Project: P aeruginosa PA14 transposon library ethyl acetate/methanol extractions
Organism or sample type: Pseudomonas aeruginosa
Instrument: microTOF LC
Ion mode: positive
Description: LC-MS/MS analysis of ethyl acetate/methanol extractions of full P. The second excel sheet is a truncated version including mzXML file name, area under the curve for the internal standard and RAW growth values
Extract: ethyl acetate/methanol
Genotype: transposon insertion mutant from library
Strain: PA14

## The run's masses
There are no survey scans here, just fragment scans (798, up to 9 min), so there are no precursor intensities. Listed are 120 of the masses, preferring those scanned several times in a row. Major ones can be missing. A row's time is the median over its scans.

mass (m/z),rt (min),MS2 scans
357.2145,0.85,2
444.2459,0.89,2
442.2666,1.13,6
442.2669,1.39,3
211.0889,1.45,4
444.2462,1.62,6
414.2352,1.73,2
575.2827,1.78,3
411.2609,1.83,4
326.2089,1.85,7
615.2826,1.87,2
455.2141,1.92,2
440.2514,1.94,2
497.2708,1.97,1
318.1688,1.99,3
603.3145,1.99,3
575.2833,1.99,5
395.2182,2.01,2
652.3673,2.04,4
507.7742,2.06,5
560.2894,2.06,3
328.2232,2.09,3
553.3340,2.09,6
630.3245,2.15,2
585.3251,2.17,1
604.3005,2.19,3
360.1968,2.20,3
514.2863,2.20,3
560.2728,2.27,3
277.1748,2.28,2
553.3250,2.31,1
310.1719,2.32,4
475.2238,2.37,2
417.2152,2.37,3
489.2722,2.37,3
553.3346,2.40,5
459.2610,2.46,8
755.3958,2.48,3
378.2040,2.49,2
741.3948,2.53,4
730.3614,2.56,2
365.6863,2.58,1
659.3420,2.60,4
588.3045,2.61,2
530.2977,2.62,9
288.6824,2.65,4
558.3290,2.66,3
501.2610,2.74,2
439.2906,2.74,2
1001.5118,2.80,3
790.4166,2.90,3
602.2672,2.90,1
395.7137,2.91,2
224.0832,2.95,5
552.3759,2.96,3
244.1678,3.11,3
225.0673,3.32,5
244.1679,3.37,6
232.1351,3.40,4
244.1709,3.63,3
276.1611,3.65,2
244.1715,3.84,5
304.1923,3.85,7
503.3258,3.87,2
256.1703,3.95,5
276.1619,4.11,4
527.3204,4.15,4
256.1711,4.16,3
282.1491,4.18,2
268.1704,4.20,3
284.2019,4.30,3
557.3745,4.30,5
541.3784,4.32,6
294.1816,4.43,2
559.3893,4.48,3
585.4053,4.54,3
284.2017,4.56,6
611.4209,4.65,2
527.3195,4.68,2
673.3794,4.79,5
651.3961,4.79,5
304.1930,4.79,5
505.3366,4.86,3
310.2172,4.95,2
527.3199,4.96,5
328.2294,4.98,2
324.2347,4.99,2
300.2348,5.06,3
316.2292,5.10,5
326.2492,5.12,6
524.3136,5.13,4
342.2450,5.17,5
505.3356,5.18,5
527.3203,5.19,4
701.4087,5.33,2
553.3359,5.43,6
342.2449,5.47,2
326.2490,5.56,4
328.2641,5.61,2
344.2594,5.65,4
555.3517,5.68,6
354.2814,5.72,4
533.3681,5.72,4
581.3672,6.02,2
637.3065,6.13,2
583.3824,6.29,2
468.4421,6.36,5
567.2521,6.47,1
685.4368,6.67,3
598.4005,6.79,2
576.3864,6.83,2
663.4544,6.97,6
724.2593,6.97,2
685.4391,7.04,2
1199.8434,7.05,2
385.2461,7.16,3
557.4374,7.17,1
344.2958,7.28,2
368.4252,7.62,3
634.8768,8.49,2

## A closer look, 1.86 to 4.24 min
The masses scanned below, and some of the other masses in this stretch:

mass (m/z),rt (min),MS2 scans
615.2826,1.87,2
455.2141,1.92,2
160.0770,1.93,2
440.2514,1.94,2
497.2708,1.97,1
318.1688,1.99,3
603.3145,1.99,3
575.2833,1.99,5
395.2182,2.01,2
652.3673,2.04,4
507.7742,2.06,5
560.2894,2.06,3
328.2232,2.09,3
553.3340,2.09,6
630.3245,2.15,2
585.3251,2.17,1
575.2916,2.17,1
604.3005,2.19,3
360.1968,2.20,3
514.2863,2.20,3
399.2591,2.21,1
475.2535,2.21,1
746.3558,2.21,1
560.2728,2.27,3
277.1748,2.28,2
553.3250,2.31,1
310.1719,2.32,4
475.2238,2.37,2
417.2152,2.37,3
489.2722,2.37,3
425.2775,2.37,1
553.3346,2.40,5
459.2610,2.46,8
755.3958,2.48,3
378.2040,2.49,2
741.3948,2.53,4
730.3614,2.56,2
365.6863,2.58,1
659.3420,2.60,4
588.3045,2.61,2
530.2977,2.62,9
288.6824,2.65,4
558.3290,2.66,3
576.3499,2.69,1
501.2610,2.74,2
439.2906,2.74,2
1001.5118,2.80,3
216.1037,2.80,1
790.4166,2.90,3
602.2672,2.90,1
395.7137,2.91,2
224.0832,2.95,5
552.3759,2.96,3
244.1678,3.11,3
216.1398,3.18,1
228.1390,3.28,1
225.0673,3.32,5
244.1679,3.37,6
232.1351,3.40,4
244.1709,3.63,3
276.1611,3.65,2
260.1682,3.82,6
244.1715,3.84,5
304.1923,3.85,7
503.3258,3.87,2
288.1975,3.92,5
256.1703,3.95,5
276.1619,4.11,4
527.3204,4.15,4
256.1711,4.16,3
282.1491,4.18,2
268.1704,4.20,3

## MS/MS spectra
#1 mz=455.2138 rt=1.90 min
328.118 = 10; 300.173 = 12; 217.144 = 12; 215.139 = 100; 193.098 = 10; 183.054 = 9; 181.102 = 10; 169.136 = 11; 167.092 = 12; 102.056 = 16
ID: C20H31N4O8+; most likely C20H30N4O8 as [M+H]+. No structure assigned. A better scan would help confirm this.
Ranked candidates for C20H30N4O8 [M+H]+:
13% CC(C)C(NC(=O)C1CCCN1C(=O)C(CCC(=O)O)NC(=O)C1CCC(=O)N1)C(=O)O (in silico)
87% not listed
Peak assignments:
102.056 = C4H8NO2+
181.102 = C14H13+
183.054 = C11H7N2O+
193.098 = C10H13N2O2+
215.139 = C10H19N2O3+
328.118 = C18H18NO5+

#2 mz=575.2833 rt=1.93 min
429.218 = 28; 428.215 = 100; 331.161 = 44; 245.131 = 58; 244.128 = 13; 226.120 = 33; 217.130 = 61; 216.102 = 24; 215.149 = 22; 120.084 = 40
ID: Best ion formula, uncertain: C27H39N6O8+. A better scan would help confirm this.
Ranked candidates for C27H38N6O8 [M+H]+:
41% NC(=O)CCC(NC(=O)C1CCCN1C(=O)C1CCCN1C(=O)C(N)Cc1ccccc1)C(=O)NC(CO)C(=O)O
59% not listed
Peak assignments:
215.149 = C9H19N4O2+
216.102 = C13H14NO2+
217.130 = C8H17N4O3+
244.128 = C10H18N3O4+
245.131 = C19H17+

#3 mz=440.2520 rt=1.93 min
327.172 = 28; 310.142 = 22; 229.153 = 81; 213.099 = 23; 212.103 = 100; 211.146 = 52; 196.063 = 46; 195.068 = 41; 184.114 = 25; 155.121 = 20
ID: C20H34N5O6+; most likely C20H33N5O6 as [M+H]+. No structure assigned. A better scan would help confirm this.
Ranked candidates for C20H33N5O6 [M+H]+:
5% CCC(C)C(N)C(=O)N1CCCC1C(=O)NC(CC(N)=O)C(=O)N1CCCC1C(=O)O (in silico)
5% CC(C)CC(N)C(=O)N1CCCC1C(=O)NC(CC(N)=O)C(=O)N1CCCC1C(=O)O (in silico)
90% not listed
Peak assignments:
184.114 = C13H14N+
211.146 = C11H19N2O2+
212.103 = C9H14N3O3+
213.099 = C8H13N4O3+
229.153 = C11H21N2O3+
327.172 = C19H23N2O3+

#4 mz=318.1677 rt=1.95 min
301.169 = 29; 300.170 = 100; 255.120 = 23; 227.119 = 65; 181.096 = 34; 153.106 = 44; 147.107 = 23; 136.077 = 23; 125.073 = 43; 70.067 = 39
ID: Best ion formula, uncertain: C18H24NO4+. A better scan would help confirm this. Some main peaks are unassigned, so the spectrum may be mixed.

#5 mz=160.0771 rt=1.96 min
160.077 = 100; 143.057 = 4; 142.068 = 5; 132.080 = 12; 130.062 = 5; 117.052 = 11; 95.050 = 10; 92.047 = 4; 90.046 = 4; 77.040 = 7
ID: Best ion formula, uncertain: C10H10NO+. A better scan would help confirm this.

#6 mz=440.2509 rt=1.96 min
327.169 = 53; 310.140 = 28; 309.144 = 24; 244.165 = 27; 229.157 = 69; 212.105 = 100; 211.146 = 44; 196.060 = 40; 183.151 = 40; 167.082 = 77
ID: C20H34N5O6+; most likely C20H33N5O6 as [M+H]+. No structure assigned. A better scan would help confirm this.
Ranked candidates for C20H33N5O6 [M+H]+:
5% CCC(C)C(N)C(=O)N1CCCC1C(=O)NC(CC(N)=O)C(=O)N1CCCC1C(=O)O (in silico)
5% CC(C)CC(N)C(=O)N1CCCC1C(=O)NC(CC(N)=O)C(=O)N1CCCC1C(=O)O (in silico)
90% not listed
Peak assignments:
167.082 = C8H11N2O2+
183.151 = C10H19N2O+
244.165 = C11H22N3O3+
309.144 = C15H21N2O5+

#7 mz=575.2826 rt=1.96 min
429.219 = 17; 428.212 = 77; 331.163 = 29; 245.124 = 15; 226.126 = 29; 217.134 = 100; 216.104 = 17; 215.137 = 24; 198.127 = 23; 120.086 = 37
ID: Likely NC(=O)CCC(NC(=O)C1CCCN1C(=O)C1CCCN1C(=O)C(N)Cc1ccccc1)C(=O)NC(CO)C(=O)O or a close isomer (C27H38N6O8, [M+H]+). Likely class: Polypeptides. A better scan would help confirm this.
Peak assignments:
198.127 = C14H16N+
216.104 = C13H14NO2+
217.134 = C13H17N2O+
245.124 = C9H17N4O4+
429.219 = C20H33N2O8+

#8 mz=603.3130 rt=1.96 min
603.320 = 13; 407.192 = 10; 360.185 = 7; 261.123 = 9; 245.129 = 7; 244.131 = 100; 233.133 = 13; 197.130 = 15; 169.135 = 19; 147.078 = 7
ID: Likely CC(C)C(N)C(=O)N1CCCC1C(=O)NC(Cc1ccc(O)cc1)C(=O)N1CCCC1C(=O)NC(CCC(N)=O)C(=O)O or a close isomer (C29H42N6O8, [M+H]+). Likely class: Polypeptides. A better scan would help confirm this.
Peak assignments:
147.078 = C5H11N2O3+
169.135 = C9H17N2O+
197.130 = C10H17N2O2+
233.133 = C18H17+
245.129 = C14H17N2O2+
261.123 = C14H17N2O3+
360.185 = C14H26N5O6+
603.320 = C29H43N6O8+ precursor

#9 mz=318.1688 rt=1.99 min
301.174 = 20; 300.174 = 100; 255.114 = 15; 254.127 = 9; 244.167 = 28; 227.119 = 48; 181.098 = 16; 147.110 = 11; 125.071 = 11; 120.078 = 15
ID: Best ion formula, uncertain: C18H24NO4+. A better scan would help confirm this. Some main peaks are unassigned, so the spectrum may be mixed.

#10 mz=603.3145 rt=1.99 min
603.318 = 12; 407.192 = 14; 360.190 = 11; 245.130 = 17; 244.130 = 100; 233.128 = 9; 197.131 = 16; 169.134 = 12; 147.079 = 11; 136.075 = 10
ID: Likely CC(C)C(N)C(=O)N1CCCC1C(=O)NC(Cc1ccc(O)cc1)C(=O)N1CCCC1C(=O)NC(CCC(N)=O)C(=O)O or a close isomer (C29H42N6O8, [M+H]+). Likely class: Polypeptides.
Peak assignments:
136.075 = C8H10NO+
169.134 = C9H17N2O+
197.131 = C15H17+
233.128 = C13H17N2O2+
244.130 = C10H18N3O4+
603.318 = C29H43N6O8+ precursor

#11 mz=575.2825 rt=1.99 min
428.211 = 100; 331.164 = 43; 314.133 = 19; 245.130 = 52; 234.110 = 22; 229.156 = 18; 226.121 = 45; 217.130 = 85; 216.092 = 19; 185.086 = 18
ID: Likely NC(=O)CCC(NC(=O)C1CCCN1C(=O)C1CCCN1C(=O)C(N)Cc1ccccc1)C(=O)NC(CO)C(=O)O or a close isomer (C27H38N6O8, [M+H]+). Likely class: Polypeptides.
Peak assignments:
217.130 = C8H17N4O3+
229.156 = C11H21N2O3+

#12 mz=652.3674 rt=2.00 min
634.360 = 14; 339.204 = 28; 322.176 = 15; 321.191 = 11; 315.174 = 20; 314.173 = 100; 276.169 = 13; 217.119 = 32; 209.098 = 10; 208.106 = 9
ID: C30H50N7O9+; most likely C30H49N7O9 as [M+H]+. No structure assigned. Likely class: Polypeptides.
Ranked candidates for C30H49N7O9 [M+H]+:
13% CC(C)CC(NC(=O)C1CCCN1C(=O)C(N)CCC(N)=O)C(=O)N1CCCC1C(=O)N1CCCC1C(=O)NC(C(=O)O)C(C)O (in silico)
87% not listed
Peak assignments:
634.360 = C30H48N7O8+ loss of H2O

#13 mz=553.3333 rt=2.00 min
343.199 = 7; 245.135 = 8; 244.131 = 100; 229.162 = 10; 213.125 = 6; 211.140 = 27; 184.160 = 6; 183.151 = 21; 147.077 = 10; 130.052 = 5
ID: C26H45N6O7+; most likely C26H44N6O7 as [M+H]+. No structure assigned. A better scan would help confirm this.
Peak assignments:
147.077 = C5H11N2O3+
183.151 = C10H19N2O+
211.140 = C6H19N4O4+

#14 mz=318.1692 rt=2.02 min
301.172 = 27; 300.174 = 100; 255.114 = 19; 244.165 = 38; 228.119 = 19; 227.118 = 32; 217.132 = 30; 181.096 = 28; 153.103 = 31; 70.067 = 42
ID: Best ion formula, uncertain: C18H24NO4+. A better scan would help confirm this. Some main peaks are unassigned, so the spectrum may be mixed.

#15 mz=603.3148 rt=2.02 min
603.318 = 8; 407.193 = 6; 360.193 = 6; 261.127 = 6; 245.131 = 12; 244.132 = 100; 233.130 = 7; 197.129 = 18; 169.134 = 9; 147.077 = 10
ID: Likely CC(C)C(N)C(=O)N1CCCC1C(=O)NC(Cc1ccc(O)cc1)C(=O)N1CCCC1C(=O)NC(CCC(N)=O)C(=O)O or a close isomer (C29H42N6O8, [M+H]+). Likely class: Polypeptides.
Peak assignments:
147.077 = C5H11N2O3+
169.134 = C9H17N2O+
197.129 = C10H17N2O2+
261.127 = C19H17O+
603.318 = C29H43N6O8+ precursor

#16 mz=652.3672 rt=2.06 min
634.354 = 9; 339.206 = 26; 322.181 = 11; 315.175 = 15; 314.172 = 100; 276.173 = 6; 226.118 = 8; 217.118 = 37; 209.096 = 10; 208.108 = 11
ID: C30H50N7O9+; most likely C30H49N7O9 as [M+H]+. No structure assigned. Likely class: Polypeptides.
Ranked candidates for C30H49N7O9 [M+H]+:
13% CC(C)CC(NC(=O)C1CCCN1C(=O)C(N)CCC(N)=O)C(=O)N1CCCC1C(=O)N1CCCC1C(=O)NC(C(=O)O)C(C)O (in silico)
87% not listed
Peak assignments:
208.108 = C10H14N3O2+
209.096 = C15H13O+
226.118 = C10H16N3O3+
634.354 = C30H48N7O8+ loss of H2O

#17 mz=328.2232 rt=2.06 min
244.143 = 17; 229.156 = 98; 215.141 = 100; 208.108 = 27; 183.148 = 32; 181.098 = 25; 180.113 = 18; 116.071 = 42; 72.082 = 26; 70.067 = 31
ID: Best ion formula, uncertain: C16H30N3O4+.
Ranked candidates for C16H29N3O4 [M+H]+:
19% Ile-Pro-Val, CCC(C)C(N)C(=O)N1CCCC1C(=O)NC(C(=O)O)C(C)C
19% CCC(C)C(NC(=O)C1CCCN1C(=O)C(N)C(C)C)C(=O)O
14% Diprotin B, CC(C)CC(NC(=O)C1CCCN1C(=O)C(N)C(C)C)C(=O)O
48% not listed
Peak assignments:
70.067 = C4H8N+
72.082 = C4H10N+
116.071 = C5H10NO2+
180.113 = C9H14N3O+
181.098 = C9H13N2O2+
183.148 = C10H19N2O+
229.156 = C11H21N2O3+ loss of C5H9NO
244.143 = C14H18N3O+

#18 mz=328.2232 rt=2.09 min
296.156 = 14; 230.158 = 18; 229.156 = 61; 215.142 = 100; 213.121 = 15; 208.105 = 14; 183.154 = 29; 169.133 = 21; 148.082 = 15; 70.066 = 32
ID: Best ion formula, uncertain: C16H30N3O4+. A better scan would help confirm this.
Ranked candidates for C16H29N3O4 [M+H]+:
9% CCC(C)C(NC(=O)C1CCCN1C(=O)C(N)C(C)C)C(=O)O
8% Diprotin B, CC(C)CC(NC(=O)C1CCCN1C(=O)C(N)C(C)C)C(=O)O
7% Ile-Pro-Val, CCC(C)C(N)C(=O)N1CCCC1C(=O)NC(C(=O)O)C(C)C
76% not listed
Peak assignments:
70.066 = C4H8N+
169.133 = C9H17N2O+
213.121 = C10H17N2O3+
215.142 = C15H19O+
229.156 = C11H21N2O3+ loss of C5H9NO

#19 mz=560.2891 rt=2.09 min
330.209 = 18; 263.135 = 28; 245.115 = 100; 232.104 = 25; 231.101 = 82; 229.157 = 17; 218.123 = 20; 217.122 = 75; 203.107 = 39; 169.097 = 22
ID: C24H42N5O10+; most likely C24H41N5O10 as [M+H]+. No structure assigned. Likely class: Polypeptides. A better scan would help confirm this.
Ranked candidates for C24H41N5O10 [M+H]+:
11% CCC(C)C(NC(=O)C(CCC(=O)O)NC(=O)C(N)C(C)O)C(=O)N1CCCC1C(=O)NC(C(=O)O)C(C)O (in silico)
7% CC(C)CC(NC(=O)C(CCC(=O)O)NC(=O)C(N)C(C)O)C(=O)N1CCCC1C(=O)NC(C(=O)O)C(C)O (in silico)
82% not listed
Peak assignments:
169.097 = C8H13N2O2+
203.107 = C13H15O2+
217.122 = C14H17O2+
231.101 = C14H15O3+
263.135 = C9H19N4O5+
330.209 = C20H28NO3+

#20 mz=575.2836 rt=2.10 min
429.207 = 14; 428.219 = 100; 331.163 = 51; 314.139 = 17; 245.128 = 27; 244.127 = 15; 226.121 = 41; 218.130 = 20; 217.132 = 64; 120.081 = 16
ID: Best ion formula, uncertain: C27H39N6O8+. A better scan would help confirm this.
Ranked candidates for C27H38N6O8 [M+H]+:
41% NC(=O)CCC(NC(=O)C1CCCN1C(=O)C1CCCN1C(=O)C(N)Cc1ccccc1)C(=O)NC(CO)C(=O)O
59% not listed
Peak assignments:
120.081 = C8H10N+
218.130 = C12H16N3O+
226.121 = C15H16NO+
245.128 = C14H17N2O2+
428.219 = C23H30N3O5+

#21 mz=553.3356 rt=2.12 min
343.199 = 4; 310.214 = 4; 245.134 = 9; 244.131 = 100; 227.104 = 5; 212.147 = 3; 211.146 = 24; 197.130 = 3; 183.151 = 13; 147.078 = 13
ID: [M+H]+ of C26H44N6O7; a weak lead is CC(C)CC(N)C(=O)N1CCCC1C(=O)NC(C(=O)N1CCCC1C(=O)NC(CCC(N)=O)C(=O)O)C(C)C or something close to it.
Peak assignments:
147.078 = C5H11N2O3+
183.151 = C10H19N2O+

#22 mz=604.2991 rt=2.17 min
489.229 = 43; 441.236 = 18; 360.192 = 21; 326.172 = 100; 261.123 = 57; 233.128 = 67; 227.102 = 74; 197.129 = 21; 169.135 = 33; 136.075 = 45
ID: Likely beta-casochemotide-1, CC(C)C(NC(=O)C1CCCN1C(=O)C(N)Cc1ccc(O)cc1)C(=O)NC(CCC(=O)O)C(=O)N1CCCC1C(=O)O or a close isomer (C29H41N5O9, [M+H]+). Likely class: Polypeptides.
Peak assignments:
136.075 = C8H10NO+
169.135 = C9H17N2O+
197.129 = C10H17N2O2+
227.102 = C10H15N2O4+
233.128 = C13H17N2O2+
261.123 = C14H17N2O3+

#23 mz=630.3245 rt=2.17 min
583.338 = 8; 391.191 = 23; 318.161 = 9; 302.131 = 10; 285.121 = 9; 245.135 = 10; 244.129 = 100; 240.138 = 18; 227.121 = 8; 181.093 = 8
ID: Best ion formula, uncertain: C30H44N7O8+. A better scan would help confirm this.
Ranked candidates for C30H43N7O8 [M+H]+:
10% NCCCCC(NC(=O)C1CCC(=O)N1)C(=O)NC(Cc1ccccc1)C(=O)N1CCCC1C(=O)NC(CCC(N)=O)C(=O)O (in silico)
90% not listed
Peak assignments:
181.093 = C4H13N4O4+
240.138 = C16H18NO+

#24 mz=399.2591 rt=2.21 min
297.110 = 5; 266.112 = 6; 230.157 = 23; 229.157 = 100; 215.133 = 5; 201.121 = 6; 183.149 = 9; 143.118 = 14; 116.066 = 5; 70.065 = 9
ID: C19H35N4O5+; most likely C19H34N4O5 as [M+H]+. No structure assigned.
Ranked candidates for C19H34N4O5 [M+H]+:
19% CCC(C)C(NC(=O)C1CCCN1C(=O)C(NC(=O)C(C)N)C(C)C)C(=O)O
81% not listed
Peak assignments:
70.065 = C4H8N+
143.118 = C7H15N2O+
183.149 = C10H19N2O+
201.121 = C9H17N2O3+

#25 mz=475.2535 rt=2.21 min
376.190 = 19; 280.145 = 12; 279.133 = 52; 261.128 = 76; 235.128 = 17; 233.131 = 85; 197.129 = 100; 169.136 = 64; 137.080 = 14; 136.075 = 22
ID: C24H35N4O6+; most likely C24H34N4O6 as [M+H]+. No structure assigned. A better scan would help confirm this.
Ranked candidates for C24H34N4O6 [M+H]+:
14% CC(C)C(N)C(=O)N1CCCC1C(=O)NC(Cc1ccc(O)cc1)C(=O)N1CCCC1C(=O)O (in silico)
86% not listed
Peak assignments:
136.075 = C8H10NO+
197.129 = C10H17N2O2+
235.128 = C9H19N2O5+
261.128 = C19H17O+
280.145 = C17H18N3O+

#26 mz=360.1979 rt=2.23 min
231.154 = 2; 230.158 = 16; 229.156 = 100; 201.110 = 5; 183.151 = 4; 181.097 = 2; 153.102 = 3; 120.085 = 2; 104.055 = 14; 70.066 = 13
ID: Best ion formula, uncertain: C16H30N3O4S+. A better scan would help confirm this.
Ranked candidates for C16H29N3O4S [M+H]+:
18% Met-Pro-Ile, CCC(C)C(NC(=O)C1CCCN1C(=O)C(N)CCSC)C(=O)O
7% Met-Pro-Leu, CSCCC(N)C(=O)N1CCCC1C(=O)NC(CC(C)C)C(=O)O
75% not listed
Peak assignments:
70.066 = C4H8N+
229.156 = C11H21N2O3+

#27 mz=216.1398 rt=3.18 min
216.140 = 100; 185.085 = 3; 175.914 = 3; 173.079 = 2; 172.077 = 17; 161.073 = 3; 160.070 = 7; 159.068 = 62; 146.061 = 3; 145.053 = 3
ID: Tentatively Pseudane V, CCCCCc1cc(=O)c2ccccc2[nH]1 (C14H17NO, [M+H]+). Likely class: Quinolines and derivatives.
Ranked candidates for C14H17NO [M+H]+:
54% Pseudane V, CCCCCc1cc(=O)c2ccccc2[nH]1
10% 2-isopentylquinoline-4-one, CC(C)CCc1cc(=O)c2ccccc2[nH]1
36% not listed
Peak assignments:
146.061 = C9H8NO+ loss of C5H10
172.077 = C11H10NO+ loss of C3H8
216.140 = C14H18NO+ precursor

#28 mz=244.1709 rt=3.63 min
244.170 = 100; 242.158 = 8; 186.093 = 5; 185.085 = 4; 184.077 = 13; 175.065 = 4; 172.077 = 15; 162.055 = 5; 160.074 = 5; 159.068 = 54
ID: Best ion formula, uncertain: C16H22NO+. A better scan would help confirm this.
Ranked candidates for C16H21NO [M+H]+:
7% HHQ, CCCCCCCc1cc(=O)c2ccccc2[nH]1
3% 2-(5-methylhexyl)-1H-quinolin-4-one, CC(C)CCCCc1cc(=O)c2ccccc2[nH]1
90% not listed
Peak assignments:
160.074 = C10H10NO+ loss of C6H12
172.077 = C11H10NO+ loss of C5H12
186.093 = C12H12NO+ loss of C4H10
244.170 = C16H22NO+ precursor

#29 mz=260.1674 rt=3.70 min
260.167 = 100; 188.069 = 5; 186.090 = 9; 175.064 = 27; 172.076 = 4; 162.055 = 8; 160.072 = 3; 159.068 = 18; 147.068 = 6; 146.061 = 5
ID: Likely calcium adduct ion: CaC15H26N+.

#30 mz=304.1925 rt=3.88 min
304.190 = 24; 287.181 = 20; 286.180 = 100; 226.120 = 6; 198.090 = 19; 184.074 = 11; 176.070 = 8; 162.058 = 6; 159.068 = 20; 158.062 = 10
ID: Best ion formula, uncertain: C18H26NO3+.
Peak assignments:
176.070 = C10H10NO2+
226.120 = C15H16NO+
286.180 = C18H24NO2+ loss of H2O
304.190 = C18H26NO3+ precursor

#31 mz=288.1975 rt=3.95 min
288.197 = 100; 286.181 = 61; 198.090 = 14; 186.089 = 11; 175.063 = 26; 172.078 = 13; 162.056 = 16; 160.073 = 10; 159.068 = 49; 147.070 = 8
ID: Composition C18H26NO2+; not identified further. Likely class: Quinolines and derivatives.
Peak assignments:
162.056 = C9H8NO2+
288.197 = C18H26NO2+ precursor

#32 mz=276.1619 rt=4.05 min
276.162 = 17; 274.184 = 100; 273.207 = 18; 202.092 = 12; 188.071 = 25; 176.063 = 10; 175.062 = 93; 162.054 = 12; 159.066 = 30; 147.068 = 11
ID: Best ion formula, uncertain: C16H22NO3+. A better scan would help confirm this.
Peak assignments:
162.054 = C9H8NO2+
188.071 = C11H10NO2+ loss of C5H12O
276.162 = C16H22NO3+ precursor

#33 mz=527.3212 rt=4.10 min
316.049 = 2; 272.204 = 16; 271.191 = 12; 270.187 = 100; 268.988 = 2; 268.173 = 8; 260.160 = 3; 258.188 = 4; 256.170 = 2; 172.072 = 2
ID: Best ion formula, uncertain: C26H48NaO9+. Some main peaks are unassigned, so the spectrum may be mixed.

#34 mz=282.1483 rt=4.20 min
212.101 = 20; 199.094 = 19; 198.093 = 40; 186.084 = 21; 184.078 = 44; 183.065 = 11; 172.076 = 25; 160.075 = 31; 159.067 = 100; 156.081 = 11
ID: C18H20NO2+; most likely C18H19NO2 as [M+H]+. No structure assigned. Likely class: Quinolines and derivatives.
Peak assignments:
156.081 = C11H10N+
160.075 = C10H10NO+
172.076 = C11H10NO+
184.078 = C12H10NO+ loss of C6H10O
198.093 = C13H12NO+ loss of C5H8O

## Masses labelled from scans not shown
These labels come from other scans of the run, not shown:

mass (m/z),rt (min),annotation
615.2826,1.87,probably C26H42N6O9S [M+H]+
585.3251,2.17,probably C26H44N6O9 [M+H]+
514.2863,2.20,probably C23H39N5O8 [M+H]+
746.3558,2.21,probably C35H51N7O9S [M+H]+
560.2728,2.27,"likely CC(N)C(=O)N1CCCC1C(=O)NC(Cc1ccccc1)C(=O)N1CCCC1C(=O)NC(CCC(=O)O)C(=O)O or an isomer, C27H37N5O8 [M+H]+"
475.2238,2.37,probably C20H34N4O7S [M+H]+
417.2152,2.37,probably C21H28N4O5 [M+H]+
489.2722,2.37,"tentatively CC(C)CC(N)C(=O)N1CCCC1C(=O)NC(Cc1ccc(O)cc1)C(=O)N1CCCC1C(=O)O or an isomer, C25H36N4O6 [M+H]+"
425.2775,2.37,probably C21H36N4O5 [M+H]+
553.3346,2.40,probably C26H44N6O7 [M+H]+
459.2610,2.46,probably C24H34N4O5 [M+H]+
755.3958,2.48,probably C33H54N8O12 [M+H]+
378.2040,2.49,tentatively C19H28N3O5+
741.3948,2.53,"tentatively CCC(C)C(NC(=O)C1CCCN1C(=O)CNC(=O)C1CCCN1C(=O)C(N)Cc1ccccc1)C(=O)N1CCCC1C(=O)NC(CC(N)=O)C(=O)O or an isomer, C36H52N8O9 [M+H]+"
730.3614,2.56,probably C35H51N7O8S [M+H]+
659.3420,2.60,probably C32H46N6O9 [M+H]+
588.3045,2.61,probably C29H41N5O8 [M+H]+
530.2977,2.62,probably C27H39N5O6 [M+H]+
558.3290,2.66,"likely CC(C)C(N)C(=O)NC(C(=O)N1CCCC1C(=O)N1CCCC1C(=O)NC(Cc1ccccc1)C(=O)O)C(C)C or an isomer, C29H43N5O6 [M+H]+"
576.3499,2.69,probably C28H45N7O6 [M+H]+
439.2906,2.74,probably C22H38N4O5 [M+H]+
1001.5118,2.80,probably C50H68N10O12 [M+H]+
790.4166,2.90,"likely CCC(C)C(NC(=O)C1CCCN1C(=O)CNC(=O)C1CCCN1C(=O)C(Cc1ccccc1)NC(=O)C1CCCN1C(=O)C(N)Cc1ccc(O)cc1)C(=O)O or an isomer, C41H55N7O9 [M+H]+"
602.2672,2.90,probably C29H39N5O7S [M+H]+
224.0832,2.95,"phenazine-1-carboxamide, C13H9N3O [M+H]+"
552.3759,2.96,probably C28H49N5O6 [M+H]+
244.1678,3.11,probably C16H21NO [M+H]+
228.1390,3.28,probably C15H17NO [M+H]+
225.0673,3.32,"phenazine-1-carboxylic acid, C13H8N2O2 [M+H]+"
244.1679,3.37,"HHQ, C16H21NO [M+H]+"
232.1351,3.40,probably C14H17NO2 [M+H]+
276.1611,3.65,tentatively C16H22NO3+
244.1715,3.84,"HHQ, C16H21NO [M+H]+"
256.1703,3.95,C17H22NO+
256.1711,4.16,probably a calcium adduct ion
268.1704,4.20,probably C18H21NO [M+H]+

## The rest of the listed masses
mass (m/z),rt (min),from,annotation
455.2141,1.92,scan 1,probably C20H30N4O8 [M+H]+
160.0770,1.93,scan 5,tentatively C10H10NO+
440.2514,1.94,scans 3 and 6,probably C20H33N5O6 [M+H]+
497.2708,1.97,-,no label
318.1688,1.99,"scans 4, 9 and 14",tentatively C18H24NO4+ (the spectrum may be mixed)
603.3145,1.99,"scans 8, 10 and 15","likely CC(C)C(N)C(=O)N1CCCC1C(=O)NC(Cc1ccc(O)cc1)C(=O)N1CCCC1C(=O)NC(CCC(N)=O)C(=O)O or an isomer, C29H42N6O8 [M+H]+"
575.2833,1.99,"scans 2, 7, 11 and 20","likely NC(=O)CCC(NC(=O)C1CCCN1C(=O)C1CCCN1C(=O)C(N)Cc1ccccc1)C(=O)NC(CO)C(=O)O or an isomer, C27H38N6O8 [M+H]+"
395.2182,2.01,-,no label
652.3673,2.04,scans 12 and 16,probably C30H49N7O9 [M+H]+
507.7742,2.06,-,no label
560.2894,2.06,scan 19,probably C24H41N5O10 [M+H]+
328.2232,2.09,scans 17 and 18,tentatively C16H30N3O4+
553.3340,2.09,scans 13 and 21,"tentatively CC(C)CC(N)C(=O)N1CCCC1C(=O)NC(C(=O)N1CCCC1C(=O)NC(CCC(N)=O)C(=O)O)C(C)C or an isomer, C26H44N6O7 [M+H]+"
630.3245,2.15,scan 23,tentatively C30H44N7O8+
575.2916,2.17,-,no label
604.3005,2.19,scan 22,"likely beta-casochemotide-1 or an isomer, C29H41N5O9 [M+H]+"
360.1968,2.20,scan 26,tentatively C16H30N3O4S+
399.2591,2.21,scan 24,probably C19H34N4O5 [M+H]+
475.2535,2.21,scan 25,probably C24H34N4O6 [M+H]+
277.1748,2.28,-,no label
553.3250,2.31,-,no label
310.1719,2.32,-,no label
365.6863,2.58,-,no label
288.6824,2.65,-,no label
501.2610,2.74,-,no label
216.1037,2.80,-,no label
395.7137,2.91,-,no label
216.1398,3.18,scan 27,"tentatively Pseudane V, C14H17NO [M+H]+"
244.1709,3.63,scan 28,tentatively C16H22NO+
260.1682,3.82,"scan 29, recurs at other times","probably a calcium adduct ion (perhaps background, or a peak's tail)"
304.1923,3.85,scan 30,tentatively C18H26NO3+
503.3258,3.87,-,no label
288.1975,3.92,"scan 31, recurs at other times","C18H26NO2+ (perhaps background, or a peak's tail)"
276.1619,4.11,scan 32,tentatively C16H22NO3+
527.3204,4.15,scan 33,tentatively C26H48NaO9+ (the spectrum may be mixed)
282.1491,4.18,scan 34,probably C18H19NO2 [M+H]+